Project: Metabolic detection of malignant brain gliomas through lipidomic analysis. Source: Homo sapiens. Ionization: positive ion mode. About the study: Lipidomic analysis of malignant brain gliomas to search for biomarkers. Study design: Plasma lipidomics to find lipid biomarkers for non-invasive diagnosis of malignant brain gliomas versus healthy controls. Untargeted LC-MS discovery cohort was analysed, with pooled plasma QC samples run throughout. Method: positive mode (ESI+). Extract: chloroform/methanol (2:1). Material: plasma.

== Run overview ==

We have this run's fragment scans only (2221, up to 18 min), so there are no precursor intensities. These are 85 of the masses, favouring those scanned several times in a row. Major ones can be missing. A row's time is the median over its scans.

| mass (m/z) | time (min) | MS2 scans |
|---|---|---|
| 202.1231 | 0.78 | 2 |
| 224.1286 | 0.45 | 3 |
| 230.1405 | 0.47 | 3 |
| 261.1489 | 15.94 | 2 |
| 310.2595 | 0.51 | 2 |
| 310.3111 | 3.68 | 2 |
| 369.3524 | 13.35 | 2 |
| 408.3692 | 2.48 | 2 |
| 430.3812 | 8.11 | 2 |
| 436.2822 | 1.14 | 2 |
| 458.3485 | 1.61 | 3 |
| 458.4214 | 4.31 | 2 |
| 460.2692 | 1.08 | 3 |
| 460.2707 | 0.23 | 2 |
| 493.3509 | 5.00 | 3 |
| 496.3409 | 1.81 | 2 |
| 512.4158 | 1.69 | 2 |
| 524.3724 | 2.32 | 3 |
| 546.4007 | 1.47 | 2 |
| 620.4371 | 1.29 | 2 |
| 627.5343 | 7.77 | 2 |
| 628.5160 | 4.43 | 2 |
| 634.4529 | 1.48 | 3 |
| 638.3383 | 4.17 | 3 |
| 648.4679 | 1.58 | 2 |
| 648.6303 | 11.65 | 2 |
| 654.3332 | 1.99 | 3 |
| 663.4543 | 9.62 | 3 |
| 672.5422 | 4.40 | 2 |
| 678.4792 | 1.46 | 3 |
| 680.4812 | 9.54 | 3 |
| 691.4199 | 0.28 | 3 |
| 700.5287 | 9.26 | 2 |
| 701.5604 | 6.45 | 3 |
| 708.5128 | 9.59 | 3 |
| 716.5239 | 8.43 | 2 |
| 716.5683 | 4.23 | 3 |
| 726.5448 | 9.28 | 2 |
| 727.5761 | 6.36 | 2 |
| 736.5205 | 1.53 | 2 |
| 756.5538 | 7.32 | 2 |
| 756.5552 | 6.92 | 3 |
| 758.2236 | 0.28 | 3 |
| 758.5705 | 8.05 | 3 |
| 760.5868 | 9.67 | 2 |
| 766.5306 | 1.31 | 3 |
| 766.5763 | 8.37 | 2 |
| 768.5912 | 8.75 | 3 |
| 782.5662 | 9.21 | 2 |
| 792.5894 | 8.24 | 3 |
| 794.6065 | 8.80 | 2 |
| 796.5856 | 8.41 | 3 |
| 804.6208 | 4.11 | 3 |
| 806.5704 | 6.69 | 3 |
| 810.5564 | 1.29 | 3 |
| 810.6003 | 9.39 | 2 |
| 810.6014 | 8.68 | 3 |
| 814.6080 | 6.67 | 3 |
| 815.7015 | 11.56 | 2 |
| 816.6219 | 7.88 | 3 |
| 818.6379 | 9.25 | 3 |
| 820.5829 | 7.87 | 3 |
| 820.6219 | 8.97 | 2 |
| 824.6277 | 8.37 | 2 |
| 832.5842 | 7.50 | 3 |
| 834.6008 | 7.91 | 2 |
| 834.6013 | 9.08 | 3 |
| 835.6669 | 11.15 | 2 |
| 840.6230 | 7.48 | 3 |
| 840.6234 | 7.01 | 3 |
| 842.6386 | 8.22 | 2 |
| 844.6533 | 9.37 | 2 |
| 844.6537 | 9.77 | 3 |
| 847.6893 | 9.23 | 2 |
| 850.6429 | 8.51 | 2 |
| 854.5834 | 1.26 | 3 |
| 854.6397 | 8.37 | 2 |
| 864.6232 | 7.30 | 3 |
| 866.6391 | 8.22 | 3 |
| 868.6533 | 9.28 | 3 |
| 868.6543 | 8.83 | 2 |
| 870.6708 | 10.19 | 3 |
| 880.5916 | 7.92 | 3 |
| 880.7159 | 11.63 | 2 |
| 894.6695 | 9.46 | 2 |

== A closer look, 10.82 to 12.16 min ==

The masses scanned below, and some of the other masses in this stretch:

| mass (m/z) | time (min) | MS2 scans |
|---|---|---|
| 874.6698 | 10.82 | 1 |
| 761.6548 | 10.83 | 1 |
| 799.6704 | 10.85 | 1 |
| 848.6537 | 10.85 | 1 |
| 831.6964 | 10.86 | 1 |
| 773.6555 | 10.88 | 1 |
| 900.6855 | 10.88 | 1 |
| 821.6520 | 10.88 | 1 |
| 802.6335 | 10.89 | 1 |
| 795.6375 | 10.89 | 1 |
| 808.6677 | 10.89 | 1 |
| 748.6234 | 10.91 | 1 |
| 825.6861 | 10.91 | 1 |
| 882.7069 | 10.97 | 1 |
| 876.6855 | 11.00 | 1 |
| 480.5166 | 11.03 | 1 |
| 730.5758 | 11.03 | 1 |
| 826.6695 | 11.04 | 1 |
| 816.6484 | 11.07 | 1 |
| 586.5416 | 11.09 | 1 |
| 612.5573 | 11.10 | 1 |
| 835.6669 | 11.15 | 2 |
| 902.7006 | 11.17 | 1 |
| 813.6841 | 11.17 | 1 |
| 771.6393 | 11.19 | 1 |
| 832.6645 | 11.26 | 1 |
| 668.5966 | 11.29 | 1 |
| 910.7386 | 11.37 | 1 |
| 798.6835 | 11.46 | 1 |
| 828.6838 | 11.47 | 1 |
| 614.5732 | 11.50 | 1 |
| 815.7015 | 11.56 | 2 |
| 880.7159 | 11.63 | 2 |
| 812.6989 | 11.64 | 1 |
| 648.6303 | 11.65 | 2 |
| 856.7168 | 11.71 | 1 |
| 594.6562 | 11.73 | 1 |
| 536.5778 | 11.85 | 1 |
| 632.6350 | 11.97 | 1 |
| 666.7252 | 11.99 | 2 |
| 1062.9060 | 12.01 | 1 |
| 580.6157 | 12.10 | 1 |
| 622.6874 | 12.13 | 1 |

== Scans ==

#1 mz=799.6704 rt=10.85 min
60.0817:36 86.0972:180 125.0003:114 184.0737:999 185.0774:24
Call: Fragments are those of a sphingomyelin. Mass fits SM 41:2;O2, C46H91N2O6P, as [M+H]+.
Assigned peaks: 184.0737: C5H15NO4P+; 125.0003: C2H6O4P+; 86.0972: C5H12N+

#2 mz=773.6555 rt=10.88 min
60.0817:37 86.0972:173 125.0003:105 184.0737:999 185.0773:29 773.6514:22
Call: sphingomyelin; SM 39:1;O2; C44H89N2O6P; [M+H]+.
Assigned peaks: 773.6514: precursor; 184.0737: C5H15NO4P+; 125.0003: C2H6O4P+; 86.0972: C5H12N+

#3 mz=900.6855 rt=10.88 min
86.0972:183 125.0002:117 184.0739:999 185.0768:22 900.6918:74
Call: Composition C54H95NO7P+; not identified further. Likely class: Glycerophospholipids.
Assigned peaks: 900.6918: precursor; 184.0739: C5H15NO4P+; 125.0002: C2H6O4P+; 86.0972: C5H12N+

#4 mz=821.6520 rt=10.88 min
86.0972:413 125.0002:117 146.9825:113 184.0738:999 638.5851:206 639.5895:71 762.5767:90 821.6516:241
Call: Appears at about the same time as scan 1, and together they fit one molecule, C46H91N2O6P, as [M+H]+ there and [M+Na]+ here. The ion is then C46H91N2NaO6P+.
Assigned peaks: 821.6516: precursor; 146.9825: C2H5NaO4P+; 86.0972: C5H12N+

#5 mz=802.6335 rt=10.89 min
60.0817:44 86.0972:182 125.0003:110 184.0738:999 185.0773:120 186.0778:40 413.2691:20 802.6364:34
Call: PC 37:1, C45H88NO8P, [M+H]+; phosphatidylcholine by its class-specific fragments.
Assigned peaks: 802.6364: precursor; 184.0738: C5H15NO4P+; 125.0003: C2H6O4P+; 86.0972: C5H12N+; 60.0817: C3H10N+

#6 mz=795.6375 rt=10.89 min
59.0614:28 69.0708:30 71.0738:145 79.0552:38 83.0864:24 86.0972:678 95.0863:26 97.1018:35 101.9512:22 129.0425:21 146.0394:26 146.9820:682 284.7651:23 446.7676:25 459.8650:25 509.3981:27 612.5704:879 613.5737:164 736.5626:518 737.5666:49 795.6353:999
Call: Comes out with scan 2, and the two masses fit one molecule, C44H89N2O6P, as [M+H]+ there and [M+Na]+ here. So this ion is probably C44H89N2NaO6P+.
Assigned peaks: 795.6353: precursor; 612.5704: C39H75NNaO2+; 146.9820: C2H5NaO4P+; 86.0972: C5H12N+; 79.0552: C6H7+

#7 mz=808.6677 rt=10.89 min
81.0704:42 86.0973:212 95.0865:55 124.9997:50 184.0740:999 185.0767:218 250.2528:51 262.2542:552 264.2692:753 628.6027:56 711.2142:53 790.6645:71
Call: Level 3: HexCer 42:3;O2 | C48H89NO8 | [M+H]+.
Assigned peaks: 264.2692: C18H34N+; 262.2542: C18H32N+; 95.0865: C7H11+; 81.0704: C6H9+

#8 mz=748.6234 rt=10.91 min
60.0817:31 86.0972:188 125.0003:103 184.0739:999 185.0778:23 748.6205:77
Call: [M+H]+ of PC O-34:0, C42H86NO7P (rule-based lipid annotation).
Assigned peaks: 748.6205: precursor; 184.0739: C5H15NO4P+; 125.0003: C2H6O4P+; 86.0972: C5H12N+

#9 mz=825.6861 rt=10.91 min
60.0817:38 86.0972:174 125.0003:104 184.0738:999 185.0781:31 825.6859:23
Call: Composition C48H94N2O6P+; not identified further.
Assigned peaks: 825.6859: precursor; 184.0738: C5H15NO4P+; 125.0003: C2H6O4P+; 86.0972: C5H12N+

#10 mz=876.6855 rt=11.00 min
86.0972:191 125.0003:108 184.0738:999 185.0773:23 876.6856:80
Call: [M+H]+ of PC O-44:6, C52H94NO7P (rule-based lipid annotation).
Assigned peaks: 876.6856: precursor; 184.0738: C5H15NO4P+; 125.0003: C2H6O4P+; 86.0972: C5H12N+

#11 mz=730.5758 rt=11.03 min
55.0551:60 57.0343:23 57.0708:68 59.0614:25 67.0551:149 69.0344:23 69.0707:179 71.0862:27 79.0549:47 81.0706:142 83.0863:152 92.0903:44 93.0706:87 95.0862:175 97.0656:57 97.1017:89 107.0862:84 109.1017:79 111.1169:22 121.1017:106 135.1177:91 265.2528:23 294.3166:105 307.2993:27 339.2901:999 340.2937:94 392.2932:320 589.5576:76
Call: [M+H]+ of PE O-36:2, C41H80NO7P.
Assigned peaks: 589.5576: C39H73O3+; 392.2932: C20H43NO4P+; 339.2901: C21H39O3+; 294.3166: C20H40N+; 135.1177: C10H15+; 121.1017: C9H13+; 109.1017: C8H13+; 107.0862: C8H11+; 97.1017: C7H13+; 97.0656: C6H9O+; 95.0862: C7H11+; 93.0706: C7H9+; 83.0863: C6H11+; 81.0706: C6H9+; 79.0549: C6H7+; 69.0707: C5H9+; 67.0551: C5H7+; 57.0708: C4H9+; 55.0551: C4H7+

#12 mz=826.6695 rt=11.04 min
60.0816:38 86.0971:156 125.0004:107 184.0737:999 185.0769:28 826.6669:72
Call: ether phosphatidylcholine; PC O-40:3; C48H92NO7P; [M+H]+.
Assigned peaks: 826.6669: precursor; 184.0737: C5H15NO4P+; 125.0004: C2H6O4P+; 86.0971: C5H12N+

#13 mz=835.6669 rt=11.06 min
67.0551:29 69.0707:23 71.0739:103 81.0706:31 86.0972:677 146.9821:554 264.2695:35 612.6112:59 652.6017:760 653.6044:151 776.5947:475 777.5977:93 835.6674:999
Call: [M+Na]+ of SM 42:2;O2, C47H93N2O6P.
Assigned peaks: 835.6674: precursor; 776.5947: C44H84NNaO6P+; 652.6017: C42H79NNaO2+; 612.6112: C42H78NO+; 264.2695: C18H34N+; 146.9821: C2H5NaO4P+; 86.0972: C5H12N+; 81.0706: C6H9+

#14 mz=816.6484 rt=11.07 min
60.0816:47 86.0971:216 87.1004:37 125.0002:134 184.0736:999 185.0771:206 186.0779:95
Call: PC 38:1, C46H90NO8P, [M+H]+; phosphatidylcholine by its class-specific fragments.
Assigned peaks: 184.0736: C5H15NO4P+; 125.0002: C2H6O4P+; 86.0971: C5H12N+; 60.0816: C3H10N+

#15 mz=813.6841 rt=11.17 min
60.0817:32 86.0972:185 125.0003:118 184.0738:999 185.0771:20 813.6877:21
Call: Elutes with scan 13, and together they fit one molecule, C47H93N2O6P, as [M+Na]+ there and [M+H]+ here. Lipid: SM 42:2;O2 (C47H93N2O6P, [M+H]+).
Assigned peaks: 813.6877: precursor; 184.0738: C5H15NO4P+; 125.0003: C2H6O4P+; 86.0972: C5H12N+

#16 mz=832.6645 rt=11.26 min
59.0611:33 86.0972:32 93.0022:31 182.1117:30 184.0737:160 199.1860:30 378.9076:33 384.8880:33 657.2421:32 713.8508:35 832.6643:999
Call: Fragments with one fitting formula: 86.0972 C5H12N+, 59.0611 C2H7N2+.

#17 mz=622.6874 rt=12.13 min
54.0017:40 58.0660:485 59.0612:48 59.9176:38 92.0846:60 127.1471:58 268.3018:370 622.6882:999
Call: Ion formula probably C42H88NO+.
Assigned peaks: 622.6882: precursor; 268.3018: C18H38N+; 58.0660: C3H8N+

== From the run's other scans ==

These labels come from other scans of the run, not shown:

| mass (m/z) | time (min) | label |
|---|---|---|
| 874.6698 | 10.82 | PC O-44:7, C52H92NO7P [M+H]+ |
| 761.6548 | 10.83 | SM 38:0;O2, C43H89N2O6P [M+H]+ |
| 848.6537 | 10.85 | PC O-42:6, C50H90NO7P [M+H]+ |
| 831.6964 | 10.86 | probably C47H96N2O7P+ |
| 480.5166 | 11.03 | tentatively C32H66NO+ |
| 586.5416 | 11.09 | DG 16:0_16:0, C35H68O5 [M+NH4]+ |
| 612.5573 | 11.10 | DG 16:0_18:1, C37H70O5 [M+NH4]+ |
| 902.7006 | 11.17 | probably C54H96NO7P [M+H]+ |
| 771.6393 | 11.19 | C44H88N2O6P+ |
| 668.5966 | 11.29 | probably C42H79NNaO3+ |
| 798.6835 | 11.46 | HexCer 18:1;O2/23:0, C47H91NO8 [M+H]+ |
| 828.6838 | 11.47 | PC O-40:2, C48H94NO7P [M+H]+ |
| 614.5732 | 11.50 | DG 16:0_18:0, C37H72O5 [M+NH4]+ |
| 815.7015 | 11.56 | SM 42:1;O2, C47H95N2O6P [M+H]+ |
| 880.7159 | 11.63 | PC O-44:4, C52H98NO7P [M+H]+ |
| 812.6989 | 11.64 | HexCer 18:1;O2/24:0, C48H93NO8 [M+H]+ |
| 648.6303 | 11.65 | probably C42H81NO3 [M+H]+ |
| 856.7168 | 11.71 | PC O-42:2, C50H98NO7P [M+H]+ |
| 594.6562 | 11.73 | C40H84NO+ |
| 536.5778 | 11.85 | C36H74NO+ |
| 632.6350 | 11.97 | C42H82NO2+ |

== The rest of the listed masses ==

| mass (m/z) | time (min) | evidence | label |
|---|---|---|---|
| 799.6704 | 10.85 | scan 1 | SM 41:2;O2, C46H91N2O6P [M+H]+ |
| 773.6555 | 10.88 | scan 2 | SM 39:1;O2, C44H89N2O6P [M+H]+ |
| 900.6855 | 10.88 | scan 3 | C54H95NO7P+ |
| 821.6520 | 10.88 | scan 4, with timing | probably [M+Na]+ of the molecule that gives 799.6704 (SM 41:2;O2) |
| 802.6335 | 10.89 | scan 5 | PC 37:1, C45H88NO8P [M+H]+ |
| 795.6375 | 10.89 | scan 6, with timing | probably [M+Na]+ of the molecule that gives 773.6555 (SM 39:1;O2) |
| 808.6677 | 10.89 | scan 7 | HexCer 42:3;O2, C48H89NO8 [M+H]+ |
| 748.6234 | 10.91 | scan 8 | PC O-34:0, C42H86NO7P [M+H]+ |
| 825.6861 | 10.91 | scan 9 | C48H94N2O6P+ |
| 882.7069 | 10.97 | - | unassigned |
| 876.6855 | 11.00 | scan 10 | PC O-44:6, C52H94NO7P [M+H]+ |
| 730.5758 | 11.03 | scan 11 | PE O-36:2, C41H80NO7P [M+H]+ |
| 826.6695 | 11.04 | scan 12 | PC O-40:3, C48H92NO7P [M+H]+ |
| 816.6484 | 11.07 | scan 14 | PC 38:1, C46H90NO8P [M+H]+ |
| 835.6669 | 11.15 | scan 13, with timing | probably [M+Na]+ of the molecule that gives 813.6841 (SM 42:2;O2) |
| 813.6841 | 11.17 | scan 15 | SM 42:2;O2, C47H93N2O6P [M+H]+ |
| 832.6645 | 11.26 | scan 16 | unassigned |
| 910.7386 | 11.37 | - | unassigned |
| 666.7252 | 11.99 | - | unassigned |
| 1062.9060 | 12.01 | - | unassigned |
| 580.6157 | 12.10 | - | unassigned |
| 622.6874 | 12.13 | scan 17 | tentatively C42H88NO+ |

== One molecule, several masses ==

- At 10.85 min, 2 masses probably come from one molecule, SM 41:2;O2 (C46H91N2O6P): 799.6704 [M+H]+ and 821.6520 [M+Na]+.
- At 10.88 min, 2 masses probably come from one molecule, SM 39:1;O2 (C44H89N2O6P): 773.6555 [M+H]+ and 795.6375 [M+Na]+.
- At 11.17 min, 2 masses probably come from one molecule, SM 42:2;O2 (C47H93N2O6P): 813.6841 [M+H]+ and 835.6669 [M+Na]+.